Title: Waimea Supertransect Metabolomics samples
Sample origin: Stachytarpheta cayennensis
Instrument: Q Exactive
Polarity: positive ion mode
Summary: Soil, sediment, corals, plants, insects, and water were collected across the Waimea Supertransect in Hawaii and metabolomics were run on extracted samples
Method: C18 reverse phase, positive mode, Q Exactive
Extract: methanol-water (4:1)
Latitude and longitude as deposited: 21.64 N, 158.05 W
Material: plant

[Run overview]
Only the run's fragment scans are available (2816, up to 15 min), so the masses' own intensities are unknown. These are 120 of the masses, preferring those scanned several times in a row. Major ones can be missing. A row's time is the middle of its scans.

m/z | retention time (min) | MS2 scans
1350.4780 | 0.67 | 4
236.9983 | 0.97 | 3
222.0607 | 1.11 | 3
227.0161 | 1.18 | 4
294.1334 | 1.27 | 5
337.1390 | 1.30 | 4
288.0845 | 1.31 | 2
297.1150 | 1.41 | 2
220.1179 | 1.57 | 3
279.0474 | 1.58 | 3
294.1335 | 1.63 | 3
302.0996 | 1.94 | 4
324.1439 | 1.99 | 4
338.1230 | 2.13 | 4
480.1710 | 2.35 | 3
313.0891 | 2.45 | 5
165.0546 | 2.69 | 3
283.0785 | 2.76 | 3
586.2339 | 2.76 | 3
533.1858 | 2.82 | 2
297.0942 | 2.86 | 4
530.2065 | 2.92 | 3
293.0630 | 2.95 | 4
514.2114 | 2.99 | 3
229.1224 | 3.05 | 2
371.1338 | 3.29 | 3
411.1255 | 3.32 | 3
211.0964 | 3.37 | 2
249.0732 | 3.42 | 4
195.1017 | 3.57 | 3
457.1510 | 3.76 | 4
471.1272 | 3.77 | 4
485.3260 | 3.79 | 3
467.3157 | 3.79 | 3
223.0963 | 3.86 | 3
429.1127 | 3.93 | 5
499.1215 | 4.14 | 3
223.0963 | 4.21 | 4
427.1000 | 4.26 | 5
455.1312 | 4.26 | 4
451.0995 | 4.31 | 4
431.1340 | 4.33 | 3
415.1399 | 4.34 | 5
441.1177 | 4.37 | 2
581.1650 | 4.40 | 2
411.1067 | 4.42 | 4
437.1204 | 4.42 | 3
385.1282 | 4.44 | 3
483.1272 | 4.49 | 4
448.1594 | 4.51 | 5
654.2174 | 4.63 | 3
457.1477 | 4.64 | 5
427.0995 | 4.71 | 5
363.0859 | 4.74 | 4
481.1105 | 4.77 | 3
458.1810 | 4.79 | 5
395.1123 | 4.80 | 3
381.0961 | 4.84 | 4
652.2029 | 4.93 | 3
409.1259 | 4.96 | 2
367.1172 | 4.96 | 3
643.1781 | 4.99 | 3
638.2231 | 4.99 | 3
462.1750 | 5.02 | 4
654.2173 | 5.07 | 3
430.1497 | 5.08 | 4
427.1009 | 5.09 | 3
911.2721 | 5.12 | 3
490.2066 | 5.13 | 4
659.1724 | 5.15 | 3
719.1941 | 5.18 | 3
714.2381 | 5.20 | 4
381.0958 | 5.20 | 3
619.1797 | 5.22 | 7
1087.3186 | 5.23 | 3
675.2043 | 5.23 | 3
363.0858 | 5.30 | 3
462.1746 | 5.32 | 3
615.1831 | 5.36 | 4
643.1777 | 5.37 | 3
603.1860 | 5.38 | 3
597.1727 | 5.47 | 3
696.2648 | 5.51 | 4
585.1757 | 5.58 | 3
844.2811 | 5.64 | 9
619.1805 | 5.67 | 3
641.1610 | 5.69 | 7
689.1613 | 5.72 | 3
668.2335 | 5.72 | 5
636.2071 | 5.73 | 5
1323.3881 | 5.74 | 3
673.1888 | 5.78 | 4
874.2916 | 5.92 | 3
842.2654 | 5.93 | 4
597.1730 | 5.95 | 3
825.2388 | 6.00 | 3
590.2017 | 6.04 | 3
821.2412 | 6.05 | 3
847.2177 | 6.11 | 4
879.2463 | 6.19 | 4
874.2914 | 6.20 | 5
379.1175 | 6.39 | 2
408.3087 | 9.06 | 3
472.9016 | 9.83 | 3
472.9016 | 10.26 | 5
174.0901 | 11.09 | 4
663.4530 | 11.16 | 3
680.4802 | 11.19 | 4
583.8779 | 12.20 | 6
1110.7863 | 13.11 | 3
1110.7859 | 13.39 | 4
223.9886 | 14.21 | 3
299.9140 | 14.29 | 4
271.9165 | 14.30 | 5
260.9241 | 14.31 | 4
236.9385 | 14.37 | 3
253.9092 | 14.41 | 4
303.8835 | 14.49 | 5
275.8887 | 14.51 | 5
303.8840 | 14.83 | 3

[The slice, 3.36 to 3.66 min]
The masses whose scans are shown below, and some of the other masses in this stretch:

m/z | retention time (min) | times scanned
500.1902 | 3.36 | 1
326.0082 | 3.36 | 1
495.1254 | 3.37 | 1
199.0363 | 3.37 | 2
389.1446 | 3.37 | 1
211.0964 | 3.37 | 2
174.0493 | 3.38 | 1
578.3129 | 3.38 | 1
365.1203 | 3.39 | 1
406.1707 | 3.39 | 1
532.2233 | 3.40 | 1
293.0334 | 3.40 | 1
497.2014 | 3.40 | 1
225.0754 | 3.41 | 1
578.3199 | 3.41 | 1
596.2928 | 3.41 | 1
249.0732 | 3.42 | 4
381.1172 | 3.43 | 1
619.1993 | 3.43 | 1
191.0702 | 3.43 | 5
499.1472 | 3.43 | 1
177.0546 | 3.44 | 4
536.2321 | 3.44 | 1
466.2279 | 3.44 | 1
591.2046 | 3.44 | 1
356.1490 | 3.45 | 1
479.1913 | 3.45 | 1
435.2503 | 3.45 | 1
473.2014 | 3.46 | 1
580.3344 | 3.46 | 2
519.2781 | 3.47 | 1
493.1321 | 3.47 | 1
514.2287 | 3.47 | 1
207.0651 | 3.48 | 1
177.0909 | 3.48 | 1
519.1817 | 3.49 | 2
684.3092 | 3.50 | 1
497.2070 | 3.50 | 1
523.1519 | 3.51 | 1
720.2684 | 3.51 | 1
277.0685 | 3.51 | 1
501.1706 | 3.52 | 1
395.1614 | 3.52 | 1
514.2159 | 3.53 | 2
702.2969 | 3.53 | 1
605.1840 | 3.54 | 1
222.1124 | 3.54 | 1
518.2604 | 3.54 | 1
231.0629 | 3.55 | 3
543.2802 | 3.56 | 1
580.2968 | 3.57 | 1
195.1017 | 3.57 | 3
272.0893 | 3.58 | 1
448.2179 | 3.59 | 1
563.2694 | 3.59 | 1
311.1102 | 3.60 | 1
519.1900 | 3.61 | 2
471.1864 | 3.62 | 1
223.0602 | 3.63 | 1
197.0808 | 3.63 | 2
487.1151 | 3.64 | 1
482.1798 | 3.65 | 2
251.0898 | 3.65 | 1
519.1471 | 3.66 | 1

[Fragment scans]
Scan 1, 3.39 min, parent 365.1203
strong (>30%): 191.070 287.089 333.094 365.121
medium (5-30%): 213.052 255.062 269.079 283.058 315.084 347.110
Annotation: Ion formula probably C16H22NaO8+.
Fragment ions: 365.121 C16H22NaO8+ (precursor) | 347.110 C16H20NaO7+ (H2O lost) | 333.094 C15H18NaO7+ (CH4O lost) | 287.089 C14H16NaO5+ (C2H6O3 lost) | 213.052 C11H10NaO3+ | 191.070 C11H11O3+

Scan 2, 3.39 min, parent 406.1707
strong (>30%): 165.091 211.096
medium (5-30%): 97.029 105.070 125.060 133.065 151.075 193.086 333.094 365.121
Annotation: C17H28NO10+; most likely C17H24O10 as [M+NH4]+. No structure assigned. Class: Prenol lipids.
Fragment ions: 211.096 C11H15O4+ | 193.086 C11H13O3+ | 165.091 C10H13O2+ | 151.075 C9H11O2+ | 133.065 C9H9O+ | 125.060 C7H9O2+ | 105.070 C8H9+ | 97.029 C5H5O2+

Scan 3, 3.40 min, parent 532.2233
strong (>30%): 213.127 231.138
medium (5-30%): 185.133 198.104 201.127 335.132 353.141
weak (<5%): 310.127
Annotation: Ion formula probably C24H38NO10S+.
Fragment ions: 335.132 C18H23O4S+ | 231.138 C15H19O2+ | 213.127 C15H17O+ | 201.127 C14H17O+ | 185.133 C14H17+

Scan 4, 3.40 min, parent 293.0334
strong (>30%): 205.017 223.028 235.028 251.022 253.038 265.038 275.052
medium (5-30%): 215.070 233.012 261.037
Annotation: Precursor loses C2H4O2 to 233.012.

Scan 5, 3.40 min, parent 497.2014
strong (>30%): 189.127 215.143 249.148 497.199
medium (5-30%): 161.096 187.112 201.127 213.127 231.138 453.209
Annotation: Composition C24H33O11+; not identified further.
Fragment ions: 497.199 C24H33O11+ (precursor) | 249.148 C15H21O3+ | 231.138 C15H19O2+ | 215.143 C15H19O+ | 213.127 C15H17O+ | 201.127 C14H17O+ | 189.127 C13H17O+ | 187.112 C13H15O+ | 161.096 C11H13O+

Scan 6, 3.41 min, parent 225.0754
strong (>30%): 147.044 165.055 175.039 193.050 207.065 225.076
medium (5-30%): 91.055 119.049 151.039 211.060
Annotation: Composition C11H13O5+; not identified further.
Fragment ions: 225.076 C11H13O5+ (precursor) | 211.060 C10H11O5+ (CH2 lost) | 207.065 C11H11O4+ (H2O lost) | 193.050 C10H9O4+ (CH4O lost) | 175.039 C10H7O3+ | 165.055 C9H9O3+ (C2H4O2 lost) | 151.039 C8H7O3+ (C3H6O2 lost) | 147.044 C9H7O2+ (C2H6O3 lost) | 119.049 C8H7O+ | 91.055 C7H7+

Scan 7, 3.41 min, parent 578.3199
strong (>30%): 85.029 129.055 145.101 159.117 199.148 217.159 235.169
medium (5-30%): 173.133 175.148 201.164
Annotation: Fragments with one fitting formula: 173.133 C13H17+, 159.117 C12H15+, 145.101 C11H13+, 129.055 C6H9O3+, 85.029 C4H5O2+. Tentative formulas, best first: C31H45N3NaO6+, score 0.11.

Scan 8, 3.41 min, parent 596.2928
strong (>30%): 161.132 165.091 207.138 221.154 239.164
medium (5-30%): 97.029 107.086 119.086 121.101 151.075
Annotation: Fragments with one fitting formula: 161.132 C12H17+, 121.101 C9H13+, 119.086 C9H11+, 107.086 C8H11+, 97.029 C5H5O2+. Tentative formulas, best first: C26H46NO14+, score 0.28.

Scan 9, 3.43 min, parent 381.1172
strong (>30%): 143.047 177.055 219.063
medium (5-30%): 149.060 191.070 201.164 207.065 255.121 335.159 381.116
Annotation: C16H22NaO9+; most likely C16H22O9 as [M+Na]+. No structure assigned.
Fragment ions: 381.116 C16H22NaO9+ (precursor) | 219.063 C10H12NaO4+ | 177.055 C10H9O3+ | 149.060 C9H9O2+ | 143.047 C8H8NaO+

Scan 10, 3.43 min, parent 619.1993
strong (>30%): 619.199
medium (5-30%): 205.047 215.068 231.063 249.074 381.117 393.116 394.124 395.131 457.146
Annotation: C28H36NaO14+; most likely C28H36O14 as [M+Na]+. No structure assigned.
Fragment ions: 619.199 C28H36NaO14+ (precursor) | 395.131 C17H24NaO9+ | 394.124 C17H23NaO9+• | 393.116 C17H22NaO9+ | 381.117 C16H22NaO9+ | 249.074 C11H14NaO5+ | 231.063 C11H12NaO4+ | 215.068 C11H12NaO3+ | 205.047 C9H10NaO4+

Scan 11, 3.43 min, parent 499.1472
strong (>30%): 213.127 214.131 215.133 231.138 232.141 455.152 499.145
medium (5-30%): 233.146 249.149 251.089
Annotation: Not annotated.

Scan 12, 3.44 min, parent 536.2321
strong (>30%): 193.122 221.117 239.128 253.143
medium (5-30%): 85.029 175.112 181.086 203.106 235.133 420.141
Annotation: Fragments with one fitting formula: 85.029 C4H5O2+.

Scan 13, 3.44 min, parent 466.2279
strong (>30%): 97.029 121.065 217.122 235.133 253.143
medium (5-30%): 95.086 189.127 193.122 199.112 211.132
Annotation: C20H36NO11+; most likely C20H32O11 as [M+NH4]+. No structure assigned.
Fragment ions: 235.133 C14H19O3+ | 217.122 C14H17O2+ | 199.112 C14H15O+ | 193.122 C12H17O2+ | 189.127 C13H17O+ | 121.065 C8H9O+ | 97.029 C5H5O2+ | 95.086 C7H11+

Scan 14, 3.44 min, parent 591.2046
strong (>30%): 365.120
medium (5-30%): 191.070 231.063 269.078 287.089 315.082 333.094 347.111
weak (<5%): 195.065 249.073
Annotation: Ion formula probably C27H36NaO13+.

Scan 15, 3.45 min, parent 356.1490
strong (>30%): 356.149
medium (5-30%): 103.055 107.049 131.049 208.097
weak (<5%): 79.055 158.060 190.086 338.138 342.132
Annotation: C20H22NO5+; most likely C20H21NO5 as [M+H]+. No structure assigned.
Fragment ions: 356.149 C20H22NO5+ (precursor) | 208.097 C11H14NO3+ | 190.086 C11H12NO2+ | 158.060 C10H8NO+ | 131.049 C9H7O+ | 107.049 C7H7O+ | 103.055 C8H7+ | 79.055 C6H7+

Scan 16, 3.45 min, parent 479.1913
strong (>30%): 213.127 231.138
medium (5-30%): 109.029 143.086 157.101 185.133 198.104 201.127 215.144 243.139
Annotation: Composition C24H31O10+; not identified further.
Fragment ions: 243.139 C16H19O2+ | 231.138 C15H19O2+ | 215.144 C15H19O+ | 213.127 C15H17O+ | 201.127 C14H17O+ | 198.104 C14H14O+• | 185.133 C14H17+ | 157.101 C12H13+ | 143.086 C11H11+ | 109.029 C6H5O2+

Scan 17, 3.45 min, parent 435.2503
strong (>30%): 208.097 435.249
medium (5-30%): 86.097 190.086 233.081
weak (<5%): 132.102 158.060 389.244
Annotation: Ion formula probably C23H35N2O6+.
Chance of each structure for C23H34N2O6 [M+H]+: CCC(C)C(C(=O)O)N(C(=O)CCCCCO)C(=O)C(Cc1ccccc1)NC(C)=O (in silico): 0.13 | not listed: 0.87
Fragment ions: 435.249 C23H35N2O6+ (precursor) | 389.244 C22H33N2O4+ (CH2O2 lost) | 233.081 C13H13O4+ | 208.097 C11H14NO3+ | 190.086 C11H12NO2+ | 132.102 C6H14NO2+ | 86.097 C5H12N+

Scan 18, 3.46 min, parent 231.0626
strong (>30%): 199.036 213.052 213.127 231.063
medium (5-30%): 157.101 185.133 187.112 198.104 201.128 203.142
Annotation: C11H12NaO4+; most likely C11H12O4 as [M+Na]+. No structure assigned.

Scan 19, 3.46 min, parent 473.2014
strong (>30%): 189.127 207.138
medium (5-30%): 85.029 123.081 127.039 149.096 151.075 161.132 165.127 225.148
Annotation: Composition C22H33O11+; not identified further.
Fragment ions: 225.148 C13H21O3+ | 207.138 C13H19O2+ | 189.127 C13H17O+ | 165.127 C11H17O+ | 161.132 C12H17+ | 151.075 C9H11O2+ | 149.096 C10H13O+ | 127.039 C6H7O3+ | 123.081 C8H11O+ | 85.029 C4H5O2+

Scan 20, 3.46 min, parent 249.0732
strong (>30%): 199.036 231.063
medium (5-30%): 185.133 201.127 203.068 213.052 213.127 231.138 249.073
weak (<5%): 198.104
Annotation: Tentatively Genipin, COC(=O)C1=COC(O)C2C(CO)=CCC12 (C11H14O5, [M+Na]+). Class: Prenol lipids.
Chance of each structure for C11H14O5 [M+Na]+: Genipin, COC(=O)C1=COC(O)C2C(CO)=CCC12: 0.57 | COC(=O)C1=C2CCC(C)=C2C(O)OC1O: 0.07 | not listed: 0.36
Fragment ions: 249.073 C11H14NaO5+ (precursor) | 231.063 C11H12NaO4+ (H2O lost) | 203.068 C10H12NaO3+ (CH2O2 lost)

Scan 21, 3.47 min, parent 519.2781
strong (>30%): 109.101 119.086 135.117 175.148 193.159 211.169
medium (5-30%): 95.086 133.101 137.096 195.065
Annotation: C25H43O11+; most likely C25H42O11 as [M+H]+. No structure assigned. Class: Fatty Acyls.
Fragment ions: 211.169 C13H23O2+ | 195.065 C10H11O4+ | 193.159 C13H21O+ | 175.148 C13H19+ | 137.096 C9H13O+ | 135.117 C10H15+ | 133.101 C10H13+ | 119.086 C9H11+ | 109.101 C8H13+ | 95.086 C7H11+

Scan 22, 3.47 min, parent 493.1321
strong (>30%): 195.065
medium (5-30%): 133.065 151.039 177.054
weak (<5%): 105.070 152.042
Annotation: Composition C23H25O12+; not identified further.
Fragment ions: 195.065 C10H11O4+ | 177.054 C10H9O3+ | 151.039 C8H7O3+ | 133.065 C9H9O+

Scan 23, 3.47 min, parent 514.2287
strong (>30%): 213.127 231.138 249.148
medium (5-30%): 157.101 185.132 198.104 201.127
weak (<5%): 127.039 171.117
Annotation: C24H36NO11+; most likely C24H32O11 as [M+NH4]+. No structure assigned.
Fragment ions: 249.148 C15H21O3+ | 231.138 C15H19O2+ | 213.127 C15H17O+ | 201.127 C14H17O+ | 198.104 C14H14O+• | 185.132 C14H17+ | 157.101 C12H13+ | 127.039 C6H7O3+

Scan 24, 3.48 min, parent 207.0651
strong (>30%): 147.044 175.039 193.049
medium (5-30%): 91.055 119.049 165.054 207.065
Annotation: Composition C11H11O4+; not identified further.
Fragment ions: 207.065 C11H11O4+ (precursor) | 193.049 C10H9O4+ (CH2 lost) | 175.039 C10H7O3+ (CH4O lost) | 165.054 C9H9O3+ (C2H2O lost) | 147.044 C9H7O2+ (C2H4O2 lost) | 119.049 C8H7O+ (C3H4O3 lost) | 91.055 C7H7+

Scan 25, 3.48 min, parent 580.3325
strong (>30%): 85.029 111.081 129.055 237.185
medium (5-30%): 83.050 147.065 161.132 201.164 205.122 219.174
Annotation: C27H50NO12+; most likely C27H46O12 as [M+NH4]+. No structure assigned.
Fragment ions: 237.185 C15H25O2+ | 219.174 C15H23O+ | 205.122 C13H17O2+ | 201.164 C15H21+ | 161.132 C12H17+ | 147.065 C6H11O4+ | 129.055 C6H9O3+ | 111.081 C7H11O+ | 85.029 C4H5O2+ | 83.050 C5H7O+

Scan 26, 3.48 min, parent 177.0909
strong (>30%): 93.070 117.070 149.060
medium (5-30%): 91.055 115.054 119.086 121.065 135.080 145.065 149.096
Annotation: Composition C11H13O2+; not identified further. May be an in-source fragment.
Fragment ions: 149.096 C10H13O+ (CO lost) | 149.060 C9H9O2+ (C2H4 lost) | 145.065 C10H9O+ (CH4O lost) | 135.080 C9H11O+ (C2H2O lost) | 121.065 C8H9O+ (C3H4O lost) | 119.086 C9H11+ (C2H2O2 lost) | 117.070 C9H9+ (C2H4O2 lost) | 115.054 C9H7+ (C2H6O2 lost) | 93.070 C7H9+ (C4H4O2 lost) | 91.055 C7H7+ (C4H6O2 lost)

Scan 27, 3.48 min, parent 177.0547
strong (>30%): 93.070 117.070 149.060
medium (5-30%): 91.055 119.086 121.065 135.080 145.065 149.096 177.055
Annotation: Composition C10H9O3+; not identified further.
Fragment ions: 177.055 C10H9O3+ (precursor) | 149.060 C9H9O2+ (CO lost) | 121.065 C8H9O+ (C2O2 lost) | 93.070 C7H9+ (C3O3 lost) | 91.055 C7H7+ (C3H2O3 lost)

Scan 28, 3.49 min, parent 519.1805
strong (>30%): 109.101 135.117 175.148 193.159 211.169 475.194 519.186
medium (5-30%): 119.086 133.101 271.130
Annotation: Fragments with one fitting formula: 135.117 C10H15+, 133.101 C10H13+, 119.086 C9H11+, 109.101 C8H13+.

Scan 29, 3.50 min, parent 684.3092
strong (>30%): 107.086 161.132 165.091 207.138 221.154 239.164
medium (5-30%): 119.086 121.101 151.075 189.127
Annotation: Fragments with one fitting formula: 161.132 C12H17+, 121.101 C9H13+, 119.086 C9H11+, 107.086 C8H11+.

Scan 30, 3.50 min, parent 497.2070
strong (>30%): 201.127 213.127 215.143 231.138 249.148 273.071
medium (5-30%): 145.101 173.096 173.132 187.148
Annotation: Fragments with one fitting formula: 173.132 C13H17+, 145.101 C11H13+.

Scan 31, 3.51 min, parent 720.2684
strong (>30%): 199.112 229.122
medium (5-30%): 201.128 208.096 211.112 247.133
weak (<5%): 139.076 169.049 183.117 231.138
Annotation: Ion C37H35FN9O6+; neutral C37H34FN9O6, RDBE 25; structure open.
Fragment ions: 211.112 C15H15O+ | 201.128 C14H17O+ | 199.112 C14H15O+ | 139.076 C8H11O2+

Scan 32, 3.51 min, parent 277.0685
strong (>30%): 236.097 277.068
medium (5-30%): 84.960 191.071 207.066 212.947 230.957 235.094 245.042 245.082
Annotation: Precursor loses CH4O to 245.042.

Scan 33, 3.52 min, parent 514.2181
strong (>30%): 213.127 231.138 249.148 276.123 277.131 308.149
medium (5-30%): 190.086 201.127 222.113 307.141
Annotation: Tentative formulas, best first: C26H32N3O8+, score 0.45.

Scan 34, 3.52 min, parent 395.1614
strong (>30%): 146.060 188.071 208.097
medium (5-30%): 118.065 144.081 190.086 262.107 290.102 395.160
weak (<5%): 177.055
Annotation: C22H23N2O5+; most likely C22H22N2O5 as [M+H]+. No structure assigned.
Fragment ions: 395.160 C22H23N2O5+ (precursor) | 290.102 C15H16NO5+ | 262.107 C14H16NO4+ | 208.097 C11H14NO3+ | 190.086 C11H12NO2+ | 188.071 C11H10NO2+ | 146.060 C9H8NO+ | 144.081 C10H10N+ | 118.065 C8H8N+

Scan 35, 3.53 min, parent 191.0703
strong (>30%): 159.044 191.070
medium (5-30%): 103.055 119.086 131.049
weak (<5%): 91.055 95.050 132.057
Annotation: Composition C11H11O3+; not identified further.
Fragment ions: 191.070 C11H11O3+ (precursor) | 159.044 C10H7O2+ (CH4O lost) | 131.049 C9H7O+ (C2H4O2 lost) | 119.086 C9H11+ (C2O3 lost) | 103.055 C8H7+ (C3H4O3 lost)

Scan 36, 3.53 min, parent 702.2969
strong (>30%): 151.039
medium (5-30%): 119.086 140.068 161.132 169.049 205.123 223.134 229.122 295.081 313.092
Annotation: Ion formula probably C32H48NO16+. This ion alone may not settle the call.
Fragment ions: 313.092 C14H17O8+ | 229.122 C15H17O2+ | 223.134 C13H19O3+ | 205.123 C13H17O2+ | 169.049 C8H9O4+ | 161.132 C12H17+ | 151.039 C8H7O3+ | 119.086 C9H11+

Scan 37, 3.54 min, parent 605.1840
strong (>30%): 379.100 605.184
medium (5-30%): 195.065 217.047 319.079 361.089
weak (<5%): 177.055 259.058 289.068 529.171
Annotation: C27H34NaO14+; most likely C27H34O14 as [M+Na]+. No structure assigned.
Fragment ions: 605.184 C27H34NaO14+ (precursor) | 379.100 C16H20NaO9+ | 361.089 C16H18NaO8+ | 319.079 C14H16NaO7+ | 259.058 C12H12NaO5+ | 217.047 C10H10NaO4+ | 195.065 C10H11O4+ | 177.055 C10H9O3+

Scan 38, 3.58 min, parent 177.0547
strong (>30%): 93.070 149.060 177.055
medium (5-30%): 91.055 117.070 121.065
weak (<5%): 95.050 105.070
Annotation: Composition C10H9O3+; not identified further. Class: Benzofurans.
Fragment ions: 177.055 C10H9O3+ (precursor) | 149.060 C9H9O2+ (CO lost) | 121.065 C8H9O+ (C2O2 lost) | 95.050 C6H7O+ (C4H2O2 lost) | 93.070 C7H9+ (C3O3 lost) | 91.055 C7H7+ (C3H2O3 lost)

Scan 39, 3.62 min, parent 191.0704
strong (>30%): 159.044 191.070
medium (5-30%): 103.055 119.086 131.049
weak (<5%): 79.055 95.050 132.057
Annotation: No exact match. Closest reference: Sinapyl alcohol, COc1cc(C=CCO)cc(OC)c1O ([M+H-H2O]+ 193.0859), shifted by -2.0157 (-H2). Ion formula C11H11O3+. The scaffold is a hypothesis.
Fragment ions: 191.070 C11H11O3+ (precursor) | 159.044 C10H7O2+ (CH4O lost) | 131.049 C9H7O+ (C2H4O2 lost) | 119.086 C9H11+ (C2O3 lost) | 103.055 C8H7+ (C3H4O3 lost) | 95.050 C6H7O+ (C5H4O2 lost) | 79.055 C6H7+

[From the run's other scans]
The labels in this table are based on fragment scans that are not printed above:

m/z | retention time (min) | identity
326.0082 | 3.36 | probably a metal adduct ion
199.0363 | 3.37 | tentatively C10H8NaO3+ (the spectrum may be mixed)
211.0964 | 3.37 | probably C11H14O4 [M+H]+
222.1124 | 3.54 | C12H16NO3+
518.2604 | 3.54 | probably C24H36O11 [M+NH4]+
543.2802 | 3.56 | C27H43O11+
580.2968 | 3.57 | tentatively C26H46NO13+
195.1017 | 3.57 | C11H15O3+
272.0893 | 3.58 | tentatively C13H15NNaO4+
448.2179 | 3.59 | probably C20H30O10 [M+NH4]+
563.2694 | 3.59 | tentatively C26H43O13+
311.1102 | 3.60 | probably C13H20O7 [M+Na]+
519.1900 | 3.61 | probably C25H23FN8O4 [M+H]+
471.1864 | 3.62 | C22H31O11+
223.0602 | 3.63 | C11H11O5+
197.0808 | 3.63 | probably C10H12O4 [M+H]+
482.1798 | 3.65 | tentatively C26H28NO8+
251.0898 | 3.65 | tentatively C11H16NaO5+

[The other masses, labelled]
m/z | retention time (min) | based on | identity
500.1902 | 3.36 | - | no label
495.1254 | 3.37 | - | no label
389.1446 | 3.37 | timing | probably [M+H]+ of the molecule that gives 406.1707 (C17H24O10)
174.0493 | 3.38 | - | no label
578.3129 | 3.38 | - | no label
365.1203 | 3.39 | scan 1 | tentatively C16H22NaO8+
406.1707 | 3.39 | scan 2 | probably C17H24O10 [M+NH4]+
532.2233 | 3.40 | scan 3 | tentatively C24H38NO10S+
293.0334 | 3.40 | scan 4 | no label
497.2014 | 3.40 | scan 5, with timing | probably [M+H]+ of the molecule that gives 514.2287 (C24H32O11)
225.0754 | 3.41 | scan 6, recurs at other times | C11H13O5+ (perhaps background, or a peak's tail)
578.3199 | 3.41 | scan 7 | no label
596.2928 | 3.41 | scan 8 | no label
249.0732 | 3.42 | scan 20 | tentatively Genipin, C11H14O5 [M+Na]+
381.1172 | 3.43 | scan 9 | probably C16H22O9 [M+Na]+
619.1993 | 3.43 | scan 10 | probably C28H36O14 [M+Na]+
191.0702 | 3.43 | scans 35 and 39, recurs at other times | C11H11O3+ (perhaps background, or a peak's tail)
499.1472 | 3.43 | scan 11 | no label
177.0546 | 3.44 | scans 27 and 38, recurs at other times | C10H9O3+ (perhaps background, or a peak's tail)
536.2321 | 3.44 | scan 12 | no label
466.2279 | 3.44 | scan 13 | probably C20H32O11 [M+NH4]+
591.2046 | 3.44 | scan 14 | tentatively C27H36NaO13+
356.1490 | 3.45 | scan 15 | probably C20H21NO5 [M+H]+
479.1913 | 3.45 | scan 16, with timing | probably [M+H-H2O]+ of the molecule that gives 514.2287 (C24H32O11)
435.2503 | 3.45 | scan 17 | tentatively C23H35N2O6+
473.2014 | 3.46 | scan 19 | C22H33O11+
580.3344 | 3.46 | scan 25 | probably C27H46O12 [M+NH4]+
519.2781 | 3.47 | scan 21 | probably C25H42O11 [M+H]+
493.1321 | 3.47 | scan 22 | C23H25O12+
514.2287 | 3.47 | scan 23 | probably C24H32O11 [M+NH4]+
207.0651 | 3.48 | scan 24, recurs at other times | C11H11O4+ (perhaps background, or a peak's tail)
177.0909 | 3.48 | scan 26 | C11H13O2+
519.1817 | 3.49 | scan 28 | no label
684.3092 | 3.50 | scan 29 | no label
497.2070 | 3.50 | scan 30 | no label
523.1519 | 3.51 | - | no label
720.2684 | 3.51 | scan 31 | C37H35FN9O6+
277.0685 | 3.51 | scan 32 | no label
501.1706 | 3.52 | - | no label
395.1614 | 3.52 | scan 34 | probably C22H22N2O5 [M+H]+
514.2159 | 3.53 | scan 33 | no label
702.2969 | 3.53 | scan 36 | tentatively C32H48NO16+
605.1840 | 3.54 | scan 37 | probably C27H34O14 [M+Na]+
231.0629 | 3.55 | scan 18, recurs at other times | probably C11H12O4 [M+Na]+ (perhaps background, or a peak's tail)
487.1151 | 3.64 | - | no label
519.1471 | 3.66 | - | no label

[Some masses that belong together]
- At 3.39 min, 2 masses probably come from one molecule, C17H24O10: 406.1707 [M+NH4]+ and 389.1446 [M+H]+.
- At 3.47 min, 3 masses probably come from one molecule, C24H32O11: 514.2287 [M+NH4]+, 497.2014 [M+H]+ and 479.1913 [M+H-H2O]+.